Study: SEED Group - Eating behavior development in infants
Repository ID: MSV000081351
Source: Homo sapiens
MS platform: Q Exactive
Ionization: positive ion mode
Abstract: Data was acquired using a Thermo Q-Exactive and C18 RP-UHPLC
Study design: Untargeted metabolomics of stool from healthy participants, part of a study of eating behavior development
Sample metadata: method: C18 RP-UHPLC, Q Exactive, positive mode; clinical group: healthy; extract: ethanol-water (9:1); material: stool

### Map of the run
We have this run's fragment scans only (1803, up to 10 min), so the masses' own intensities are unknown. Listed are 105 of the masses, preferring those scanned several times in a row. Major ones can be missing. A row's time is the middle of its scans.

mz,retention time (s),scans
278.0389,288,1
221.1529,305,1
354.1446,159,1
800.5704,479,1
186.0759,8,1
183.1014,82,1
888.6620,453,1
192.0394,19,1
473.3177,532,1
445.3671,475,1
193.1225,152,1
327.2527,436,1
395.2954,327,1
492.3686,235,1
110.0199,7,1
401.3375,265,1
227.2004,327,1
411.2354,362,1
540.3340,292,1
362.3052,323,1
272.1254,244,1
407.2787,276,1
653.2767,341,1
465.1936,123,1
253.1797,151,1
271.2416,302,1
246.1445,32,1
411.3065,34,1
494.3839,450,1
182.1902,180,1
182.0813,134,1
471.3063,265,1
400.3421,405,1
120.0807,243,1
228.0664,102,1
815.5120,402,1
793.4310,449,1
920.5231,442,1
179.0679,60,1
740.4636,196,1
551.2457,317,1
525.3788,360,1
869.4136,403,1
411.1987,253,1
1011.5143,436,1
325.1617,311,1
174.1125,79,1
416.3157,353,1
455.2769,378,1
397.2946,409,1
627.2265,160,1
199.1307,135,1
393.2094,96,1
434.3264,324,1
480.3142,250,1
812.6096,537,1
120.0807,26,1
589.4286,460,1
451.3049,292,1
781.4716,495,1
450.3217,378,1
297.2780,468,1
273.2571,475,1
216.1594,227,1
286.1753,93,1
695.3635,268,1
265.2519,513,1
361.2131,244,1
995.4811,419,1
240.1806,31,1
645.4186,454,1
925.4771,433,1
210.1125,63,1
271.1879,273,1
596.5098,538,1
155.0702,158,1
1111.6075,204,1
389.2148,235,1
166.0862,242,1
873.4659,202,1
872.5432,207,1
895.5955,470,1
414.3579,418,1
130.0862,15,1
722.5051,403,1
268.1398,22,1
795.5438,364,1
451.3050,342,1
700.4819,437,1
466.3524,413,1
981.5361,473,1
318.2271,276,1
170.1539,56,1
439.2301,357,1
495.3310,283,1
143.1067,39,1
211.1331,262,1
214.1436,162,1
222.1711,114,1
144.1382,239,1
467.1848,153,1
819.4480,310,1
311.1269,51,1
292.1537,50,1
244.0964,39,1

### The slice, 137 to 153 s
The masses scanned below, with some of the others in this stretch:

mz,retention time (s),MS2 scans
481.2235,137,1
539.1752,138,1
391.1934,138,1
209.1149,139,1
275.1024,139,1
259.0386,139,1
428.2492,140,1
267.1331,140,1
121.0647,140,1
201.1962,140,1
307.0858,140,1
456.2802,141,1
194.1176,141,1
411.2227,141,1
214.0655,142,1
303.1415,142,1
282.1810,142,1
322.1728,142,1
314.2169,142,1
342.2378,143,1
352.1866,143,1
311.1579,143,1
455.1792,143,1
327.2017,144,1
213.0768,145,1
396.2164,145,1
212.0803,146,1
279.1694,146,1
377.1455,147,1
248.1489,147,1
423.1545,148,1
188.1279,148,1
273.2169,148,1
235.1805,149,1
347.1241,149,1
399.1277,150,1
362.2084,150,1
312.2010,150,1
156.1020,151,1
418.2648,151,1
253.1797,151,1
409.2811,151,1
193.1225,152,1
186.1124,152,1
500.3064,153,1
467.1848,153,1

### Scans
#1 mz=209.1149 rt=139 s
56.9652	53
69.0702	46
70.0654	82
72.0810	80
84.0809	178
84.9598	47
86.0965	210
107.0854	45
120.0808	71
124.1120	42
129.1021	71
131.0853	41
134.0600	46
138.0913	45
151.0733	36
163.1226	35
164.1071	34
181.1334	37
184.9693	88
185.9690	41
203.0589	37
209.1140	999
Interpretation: By mass alone: 163.1226 C10H15N2+, 86.0965 C5H12N+, 84.0809 C5H10N+, 72.0810 C4H10N+, 70.0654 C4H8N+, 69.0702 C5H9+. Possible markers: 86.0965 (leucine or isoleucine immonium), 84.0809 (lysine or pipecolate immonium), 70.0654 (proline immonium). No formula scored well. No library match.

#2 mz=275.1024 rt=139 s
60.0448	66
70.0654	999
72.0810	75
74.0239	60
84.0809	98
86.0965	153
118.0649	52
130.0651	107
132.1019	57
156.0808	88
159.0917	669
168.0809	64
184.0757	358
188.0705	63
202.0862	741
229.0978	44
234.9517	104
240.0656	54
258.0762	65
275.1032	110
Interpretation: Formula C14H14N2O4 ([M+H]+), rings plus double bonds: 9. No structure assigned.
Peak assignments:
- 275.1032 = precursor
- 258.0762 = C14H12NO4+
- 240.0656 = C14H10NO3+
- 229.0978 = C13H13N2O2+
- 202.0862 = C12H12NO2+
- 188.0705 = C11H10NO2+
- 184.0757 = C12H10NO+
- 168.0809 = C12H10N+
- 159.0917 = C10H11N2+
- 156.0808 = C11H10N+
- 130.0651 = C9H8N+
- 118.0649 = C8H8N+
- 84.0809 = C5H10N+
- 74.0239 = C2H4NO2+
- 72.0810 = C4H10N+
- 70.0654 = C4H8N+
- 60.0448 = C2H6NO+

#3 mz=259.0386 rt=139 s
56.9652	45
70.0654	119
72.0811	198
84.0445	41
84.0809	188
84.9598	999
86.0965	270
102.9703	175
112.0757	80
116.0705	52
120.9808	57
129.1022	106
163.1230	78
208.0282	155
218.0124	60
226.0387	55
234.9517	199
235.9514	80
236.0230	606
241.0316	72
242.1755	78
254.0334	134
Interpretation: Probably not a sample metabolite as such: calcium adduct ion, CaC11H11N2O3+. Estimated probability 0.64.

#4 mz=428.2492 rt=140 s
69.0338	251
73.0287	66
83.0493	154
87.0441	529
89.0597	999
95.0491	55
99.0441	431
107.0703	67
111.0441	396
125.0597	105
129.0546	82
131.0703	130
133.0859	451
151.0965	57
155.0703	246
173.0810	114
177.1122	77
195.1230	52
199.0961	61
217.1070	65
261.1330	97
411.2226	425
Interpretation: Ion C18H38NO10+, likely [M+NH4]+ of C18H34O10; structure open. Estimated probability 0.98.
Peak assignments:
- 411.2226 = C18H35O10+
- 217.1070 = C10H17O5+
- 199.0961 = C10H15O4+
- 195.1230 = C8H19O5+
- 177.1122 = C8H17O4+
- 173.0810 = C8H13O4+
- 155.0703 = C8H11O3+
- 151.0965 = C6H15O4+
- 133.0859 = C6H13O3+
- 131.0703 = C6H11O3+
- 129.0546 = C6H9O3+
- 125.0597 = C7H9O2+
- 111.0441 = C6H7O2+
- 107.0703 = C4H11O3+
- 99.0441 = C5H7O2+
- 95.0491 = C6H7O+
- 89.0597 = C4H9O2+
- 87.0441 = C4H7O2+
- 83.0493 = C5H7O+
- 73.0287 = C3H5O2+
- 69.0338 = C4H5O+

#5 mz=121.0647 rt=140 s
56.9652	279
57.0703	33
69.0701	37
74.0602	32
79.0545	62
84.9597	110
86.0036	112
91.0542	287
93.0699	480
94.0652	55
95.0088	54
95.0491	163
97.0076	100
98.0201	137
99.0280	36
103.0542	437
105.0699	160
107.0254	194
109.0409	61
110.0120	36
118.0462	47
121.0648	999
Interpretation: The ion is C8H9O+. Possibly formed in the source. Estimated probability 1.00.
Peak assignments:
- 121.0648 = precursor
- 103.0542 = C8H7+
- 95.0491 = C6H7O+
- 93.0699 = C7H9+
- 91.0542 = C7H7+
- 79.0545 = C6H7+

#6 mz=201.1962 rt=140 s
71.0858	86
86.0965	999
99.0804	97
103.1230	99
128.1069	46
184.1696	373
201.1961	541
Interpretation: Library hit: CCCCCC(=O)NCCCCCN; C11H24N2O; [M+H]+. No standard was run, so an isomer is possible.
Peak assignments:
- 201.1961 = precursor
- 184.1696 = C11H22NO+
- 128.1069 = C7H14NO+ (piece *CNC(=O)CCCCC)
- 103.1230 = C5H15N2+ (piece *NCCCCCN)
- 99.0804 = C6H11O+ (piece *C(=O)CCCCC)
- 86.0965 = C5H12N+ (piece *CCCCCN)
- 71.0858 = C5H11+ (piece *CCCCC)

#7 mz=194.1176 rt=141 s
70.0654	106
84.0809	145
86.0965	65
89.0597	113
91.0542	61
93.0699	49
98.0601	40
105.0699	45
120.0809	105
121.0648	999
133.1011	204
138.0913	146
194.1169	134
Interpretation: Level 2: C11H15NO2 | [M+H]+ | CCC(=O)NCCc1ccc(O)cc1 Isomers are not excluded.
Peak assignments:
- 194.1169 = precursor
- 138.0913 = C8H12NO+ (piece *NCCc1ccc(O)cc1)
- 133.1011 = C10H13+
- 121.0648 = C8H9O+ (piece *CCc1ccc(O)cc1)
- 120.0809 = C8H10N+
- 105.0699 = C8H9+
- 98.0601 = C5H8NO+
- 93.0699 = C7H9+
- 91.0542 = C7H7+ benzyl/tropylium
- 86.0965 = C5H12N+
- 84.0809 = C5H10N+
- 70.0654 = C4H8N+

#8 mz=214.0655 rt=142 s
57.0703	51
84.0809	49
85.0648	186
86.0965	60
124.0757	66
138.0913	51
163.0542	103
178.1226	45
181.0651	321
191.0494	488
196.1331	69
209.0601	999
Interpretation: Probably not a sample metabolite as such: calcium adduct ion, CaC10H12N3+. Estimated probability 0.71.

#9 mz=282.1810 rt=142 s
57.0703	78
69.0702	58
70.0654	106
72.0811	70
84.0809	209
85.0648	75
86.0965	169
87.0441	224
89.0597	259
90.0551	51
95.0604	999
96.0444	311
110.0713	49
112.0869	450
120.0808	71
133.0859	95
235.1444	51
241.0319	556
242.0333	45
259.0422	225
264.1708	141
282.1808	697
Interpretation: Ion C14H24N3O3+, likely [M+H]+ of C14H23N3O3; structure open. Estimated probability 0.82.
Peak assignments:
- 282.1808 = precursor
- 264.1708 = C14H22N3O2+
- 235.1444 = C13H19N2O2+
- 120.0808 = C8H10N+
- 112.0869 = C5H10N3+
- 110.0713 = C5H8N3+
- 96.0444 = C5H6NO+
- 95.0604 = C5H7N2+
- 90.0551 = C3H8NO2+
- 87.0441 = C4H7O2+
- 86.0965 = C5H12N+
- 85.0648 = C5H9O+
- 84.0809 = C5H10N+
- 72.0811 = C4H10N+
- 70.0654 = C4H8N+
- 69.0702 = C5H9+
- 57.0703 = C4H9+

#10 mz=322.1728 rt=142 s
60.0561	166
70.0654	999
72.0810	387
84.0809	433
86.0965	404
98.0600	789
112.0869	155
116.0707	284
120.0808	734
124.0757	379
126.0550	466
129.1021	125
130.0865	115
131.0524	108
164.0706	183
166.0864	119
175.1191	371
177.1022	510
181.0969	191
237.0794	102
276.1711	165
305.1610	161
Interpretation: By mass alone: 130.0865 C6H12NO2+, 120.0808 C8H10N+, 116.0707 C5H10NO2+, 86.0965 C5H12N+, 84.0809 C5H10N+, 72.0810 C4H10N+, 70.0654 C4H8N+. Possible markers: 120.0808 (phenylalanine immonium), 86.0965 (leucine or isoleucine immonium), 84.0809 (lysine or pipecolate immonium). No formula scored well. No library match.

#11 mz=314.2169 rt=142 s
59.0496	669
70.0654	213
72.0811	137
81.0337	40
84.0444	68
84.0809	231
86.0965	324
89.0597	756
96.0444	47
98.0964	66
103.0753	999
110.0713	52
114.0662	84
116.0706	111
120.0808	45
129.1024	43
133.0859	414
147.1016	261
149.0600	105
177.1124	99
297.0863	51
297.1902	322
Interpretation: The ion is C13H32NO7+. Estimated probability 1.00. Likely class: Organooxygen compounds.
Peak assignments:
- 297.1902 = C13H29O7+
- 149.0600 = C9H9O2+
- 147.1016 = C7H15O3+
- 133.0859 = C6H13O3+
- 103.0753 = C5H11O2+
- 89.0597 = C4H9O2+
- 81.0337 = C5H5O+
- 59.0496 = C3H7O+

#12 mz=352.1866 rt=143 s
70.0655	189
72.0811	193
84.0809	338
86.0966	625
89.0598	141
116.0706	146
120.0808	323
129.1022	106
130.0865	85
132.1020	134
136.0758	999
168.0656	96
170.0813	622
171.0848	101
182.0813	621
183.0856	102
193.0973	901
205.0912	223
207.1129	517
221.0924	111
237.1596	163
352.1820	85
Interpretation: Ion C17H26N3O5+, likely [M+H]+ of C17H25N3O5; structure open. Estimated probability 0.97.
Peak assignments:
- 237.1596 = C13H21N2O2+
- 221.0924 = C11H13N2O3+
- 207.1129 = C11H15N2O2+
- 193.0973 = C10H13N2O2+
- 182.0813 = C9H12NO3+
- 170.0813 = C8H12NO3+
- 168.0656 = C8H10NO3+
- 136.0758 = C8H10NO+
- 132.1020 = C6H14NO2+
- 130.0865 = C6H12NO2+
- 129.1022 = C6H13N2O+
- 120.0808 = C8H10N+
- 116.0706 = C5H10NO2+
- 86.0966 = C5H12N+
- 84.0809 = C5H10N+
- 72.0811 = C4H10N+
- 70.0655 = C4H8N+
Chance of each structure for C17H25N3O5 [M+H]+:
- Gly-Tyr-Leu, CC(C)CC(NC(=O)C(Cc1ccc(O)cc1)NC(=O)CN)C(=O)O 0.10
- Gly-Tyr-Ile, CCC(C)C(NC(=O)C(Cc1ccc(O)cc1)NC(=O)CN)C(=O)O 0.07
- Gly-Leu-Tyr, CC(C)CC(NC(=O)CN)C(=O)NC(Cc1ccc(O)cc1)C(=O)O 0.03
- other 0.80

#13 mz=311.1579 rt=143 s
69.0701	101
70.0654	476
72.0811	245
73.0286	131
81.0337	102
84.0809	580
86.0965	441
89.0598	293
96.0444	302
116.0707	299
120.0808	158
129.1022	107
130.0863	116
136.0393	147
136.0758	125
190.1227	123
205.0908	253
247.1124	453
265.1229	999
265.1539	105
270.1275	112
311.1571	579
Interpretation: Mass differences fit CH2O2 to 265.1539. By mass alone: 120.0808 C8H10N+, 116.0707 C5H10NO2+, 89.0598 C4H9O2+, 86.0965 C5H12N+, 84.0809 C5H10N+, 81.0337 C5H5O+, 73.0286 C3H5O2+, 72.0811 C4H10N+, 70.0654 C4H8N+, 69.0701 C5H9+. Possible markers: 120.0808 (phenylalanine immonium), 89.0598 (polyethylene glycol unit), 86.0965 (leucine or isoleucine immonium). No formula scored well. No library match.

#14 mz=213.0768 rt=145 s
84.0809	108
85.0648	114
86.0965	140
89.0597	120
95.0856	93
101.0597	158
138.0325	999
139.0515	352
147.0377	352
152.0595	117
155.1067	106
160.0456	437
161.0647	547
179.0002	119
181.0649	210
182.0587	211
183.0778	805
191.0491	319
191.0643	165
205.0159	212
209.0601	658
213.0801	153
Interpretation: By mass alone: 95.0856 C7H11+, 89.0597 C4H9O2+. No formula scored well. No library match.

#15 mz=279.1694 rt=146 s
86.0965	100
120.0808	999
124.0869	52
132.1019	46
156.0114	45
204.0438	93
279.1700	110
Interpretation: [M+H]+ of H-Phe-Leu-OH (C15H22N2O3); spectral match. C(=O)(NC(CC(C)C)C(=O)O)C(N)Cc1ccccc1 Ambiguous: Phenylalanylisoleucine (CCC(C)C(NC(=O)C(N)Cc1ccccc1)C(=O)O) fits too. Compound class: Carboxylic acids and derivatives.
Peak assignments:
- 279.1700 = precursor
- 132.1019 = C6H14NO2+
- 120.0808 = C8H10N+
- 86.0965 = C5H12N+

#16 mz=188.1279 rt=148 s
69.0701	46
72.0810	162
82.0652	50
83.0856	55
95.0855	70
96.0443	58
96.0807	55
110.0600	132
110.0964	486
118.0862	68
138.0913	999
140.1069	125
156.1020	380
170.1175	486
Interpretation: Ion C9H18NO3+, likely [M+H]+ of C9H17NO3; structure open. Estimated probability 0.98.
Peak assignments:
- 170.1175 = C9H16NO2+
- 156.1020 = C8H14NO2+
- 140.1069 = C8H14NO+
- 138.0913 = C8H12NO+
- 118.0862 = C5H12NO2+
- 110.0964 = C7H12N+
- 110.0600 = C6H8NO+
- 96.0807 = C6H10N+
- 96.0443 = C5H6NO+
- 95.0855 = C7H11+
- 83.0856 = C6H11+
- 82.0652 = C5H8N+
- 72.0810 = C4H10N+
- 69.0701 = C5H9+

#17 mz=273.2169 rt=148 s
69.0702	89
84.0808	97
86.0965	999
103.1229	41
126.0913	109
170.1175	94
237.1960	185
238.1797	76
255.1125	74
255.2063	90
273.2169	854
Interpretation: Ion C14H29N2O3+, likely [M+H]+ of C14H28N2O3; structure open. Estimated probability 0.98. Likely class: Fatty Acyls.
Peak assignments:
- 273.2169 = precursor
- 255.2063 = C14H27N2O2+
- 238.1797 = C14H24NO2+
- 237.1960 = C14H25N2O+
- 170.1175 = C9H16NO2+
- 126.0913 = C7H12NO+
- 103.1229 = C5H15N2+
- 86.0965 = C5H12N+
- 84.0808 = C5H10N+
- 69.0702 = C5H9+
Chance of each structure for C14H28N2O3 [M+H]+:
- NCCCCCNC(=O)CCCCCCCC(=O)O (in silico) 0.20
- other 0.80

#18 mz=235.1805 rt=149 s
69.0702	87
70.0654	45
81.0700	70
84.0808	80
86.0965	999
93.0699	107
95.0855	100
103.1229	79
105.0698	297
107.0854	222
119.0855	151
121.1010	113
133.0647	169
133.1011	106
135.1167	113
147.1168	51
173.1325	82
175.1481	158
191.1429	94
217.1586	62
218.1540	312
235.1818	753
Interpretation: Ion C14H23N2O+, likely [M+H]+ of C14H22N2O; structure open. Estimated probability 0.75.
Peak assignments:
- 235.1818 = precursor
- 218.1540 = C14H20NO+
- 191.1429 = C13H19O+
- 175.1481 = C13H19+
- 173.1325 = C13H17+
- 147.1168 = C11H15+
- 135.1167 = C10H15+
- 133.1011 = C10H13+
- 133.0647 = C9H9O+
- 119.0855 = C9H11+
- 107.0854 = C8H11+
- 105.0698 = C8H9+
- 103.1229 = C5H15N2+
- 95.0855 = C7H11+
- 93.0699 = C7H9+
- 86.0965 = C5H12N+
- 84.0808 = C5H10N+
- 81.0700 = C6H9+
- 70.0654 = C4H8N+
- 69.0702 = C5H9+
Chance of each structure for C14H22N2O [M+H]+:
- N-(5-aminopentyl)-3-phenylpropanamide, NCCCCCNC(=O)CCc1ccccc1 (in silico) 0.15
- N-(4-aminopentyl)-3-phenylpropanamide, CC(N)CCCNC(=O)CCc1ccccc1 0.04
- other 0.81

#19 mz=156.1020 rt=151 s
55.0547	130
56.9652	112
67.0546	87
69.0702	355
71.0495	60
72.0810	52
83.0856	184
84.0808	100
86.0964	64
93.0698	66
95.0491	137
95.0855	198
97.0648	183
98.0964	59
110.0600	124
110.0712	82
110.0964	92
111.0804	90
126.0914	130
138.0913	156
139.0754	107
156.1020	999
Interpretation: The ion is C8H14NO2+. Estimated probability 0.99.
Peak assignments:
- 156.1020 = precursor
- 139.0754 = C8H11O2+
- 138.0913 = C8H12NO+
- 126.0914 = C7H12NO+
- 111.0804 = C7H11O+
- 110.0964 = C7H12N+
- 110.0600 = C6H8NO+
- 98.0964 = C6H12N+
- 97.0648 = C6H9O+
- 95.0855 = C7H11+
- 95.0491 = C6H7O+
- 93.0698 = C7H9+
- 86.0964 = C5H12N+
- 84.0808 = C5H10N+
- 83.0856 = C6H11+
- 72.0810 = C4H10N+
- 71.0495 = C4H7O+
- 69.0702 = C5H9+
- 67.0546 = C5H7+
- 55.0547 = C4H7+

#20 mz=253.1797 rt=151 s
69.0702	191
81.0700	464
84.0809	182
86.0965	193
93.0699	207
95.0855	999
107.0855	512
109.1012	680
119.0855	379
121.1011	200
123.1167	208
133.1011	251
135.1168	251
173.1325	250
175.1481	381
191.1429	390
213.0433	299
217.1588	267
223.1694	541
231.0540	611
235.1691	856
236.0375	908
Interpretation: Mass differences fit H2O to 235.1691, CH2O to 223.1694, 2 H2O to 217.1588. By mass alone: 135.1168 C10H15+, 133.1011 C10H13+, 123.1167 C9H15+, 119.0855 C9H11+, 109.1012 C8H13+, 107.0855 C8H11+, 95.0855 C7H11+, 93.0699 C7H9+, 86.0965 C5H12N+, 81.0700 C6H9+, 69.0702 C5H9+. Possible markers: 86.0965 (leucine or isoleucine immonium). No formula scored well. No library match.

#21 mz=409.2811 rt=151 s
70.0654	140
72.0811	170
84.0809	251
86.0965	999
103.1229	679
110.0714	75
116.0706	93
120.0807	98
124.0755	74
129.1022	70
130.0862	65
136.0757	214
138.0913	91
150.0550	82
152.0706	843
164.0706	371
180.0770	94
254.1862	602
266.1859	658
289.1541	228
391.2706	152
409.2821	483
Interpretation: Tentative composition C21H37N4O4+. Estimated probability 0.55.
Peak assignments:
- 409.2821 = precursor
- 391.2706 = C21H35N4O3+
- 266.1859 = C14H24N3O2+
- 254.1862 = C13H24N3O2+
- 180.0770 = C8H10N3O2+
- 164.0706 = C9H10NO2+
- 152.0706 = C8H10NO2+
- 150.0550 = C8H8NO2+
- 138.0913 = C8H12NO+
- 136.0757 = C8H10NO+
- 130.0862 = C6H12NO2+
- 129.1022 = C6H13N2O+
- 124.0755 = C7H10NO+
- 120.0807 = C8H10N+
- 116.0706 = C5H10NO2+
- 110.0714 = C5H8N3+
- 103.1229 = C5H15N2+
- 86.0965 = C5H12N+
- 84.0809 = C5H10N+
- 72.0811 = C4H10N+
- 70.0654 = C4H8N+

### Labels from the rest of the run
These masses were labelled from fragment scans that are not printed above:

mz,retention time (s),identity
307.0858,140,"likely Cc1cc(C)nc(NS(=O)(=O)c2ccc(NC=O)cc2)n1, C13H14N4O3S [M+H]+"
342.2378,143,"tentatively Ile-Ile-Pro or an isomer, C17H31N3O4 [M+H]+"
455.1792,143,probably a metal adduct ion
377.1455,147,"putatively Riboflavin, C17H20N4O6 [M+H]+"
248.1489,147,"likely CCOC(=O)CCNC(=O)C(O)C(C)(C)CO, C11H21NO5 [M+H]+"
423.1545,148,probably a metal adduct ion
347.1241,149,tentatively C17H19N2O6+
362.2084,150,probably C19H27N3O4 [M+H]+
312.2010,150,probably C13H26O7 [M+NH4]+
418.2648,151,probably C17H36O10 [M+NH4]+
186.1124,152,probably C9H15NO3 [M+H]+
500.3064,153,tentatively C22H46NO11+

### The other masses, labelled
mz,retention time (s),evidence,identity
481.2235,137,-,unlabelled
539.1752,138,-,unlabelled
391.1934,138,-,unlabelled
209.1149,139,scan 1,unlabelled
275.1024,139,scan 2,probably C14H14N2O4 [M+H]+
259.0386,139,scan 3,probably a calcium adduct ion
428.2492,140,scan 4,probably C18H34O10 [M+NH4]+
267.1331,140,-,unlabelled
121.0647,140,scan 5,C8H9O+
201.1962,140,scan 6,"putatively CCCCCC(=O)NCCCCCN, C11H24N2O [M+H]+"
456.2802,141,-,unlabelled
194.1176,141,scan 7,"putatively CCC(=O)NCCc1ccc(O)cc1, C11H15NO2 [M+H]+"
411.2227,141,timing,probably [M+H]+ of the molecule that gives 428.2492 (C18H34O10)
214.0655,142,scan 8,probably a calcium adduct ion
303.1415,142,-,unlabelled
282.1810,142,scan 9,probably C14H23N3O3 [M+H]+
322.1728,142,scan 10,unlabelled
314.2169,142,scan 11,C13H32NO7+
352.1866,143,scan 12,probably C17H25N3O5 [M+H]+
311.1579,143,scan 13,unlabelled
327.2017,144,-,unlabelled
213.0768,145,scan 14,unlabelled
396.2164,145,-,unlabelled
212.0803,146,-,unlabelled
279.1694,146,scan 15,"putatively H-Phe-Leu-OH or an isomer, C15H22N2O3 [M+H]+"
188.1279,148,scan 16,probably C9H17NO3 [M+H]+
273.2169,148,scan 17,probably C14H28N2O3 [M+H]+
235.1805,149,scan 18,probably C14H22N2O [M+H]+
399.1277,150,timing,probably [M+Na]+ of the molecule that gives 377.1455 (putatively Riboflavin)
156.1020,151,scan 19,C8H14NO2+
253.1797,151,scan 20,unlabelled
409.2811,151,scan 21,tentatively C21H37N4O4+
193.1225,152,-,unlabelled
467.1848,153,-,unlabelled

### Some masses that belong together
- At 140 s, 2 masses probably come from one molecule, C18H34O10: 428.2492 [M+NH4]+ and 411.2227 [M+H]+.
- At 147 s, 2 masses probably come from one molecule, putatively Riboflavin (C17H20N4O6): 377.1455 [M+H]+ and 399.1277 [M+Na]+.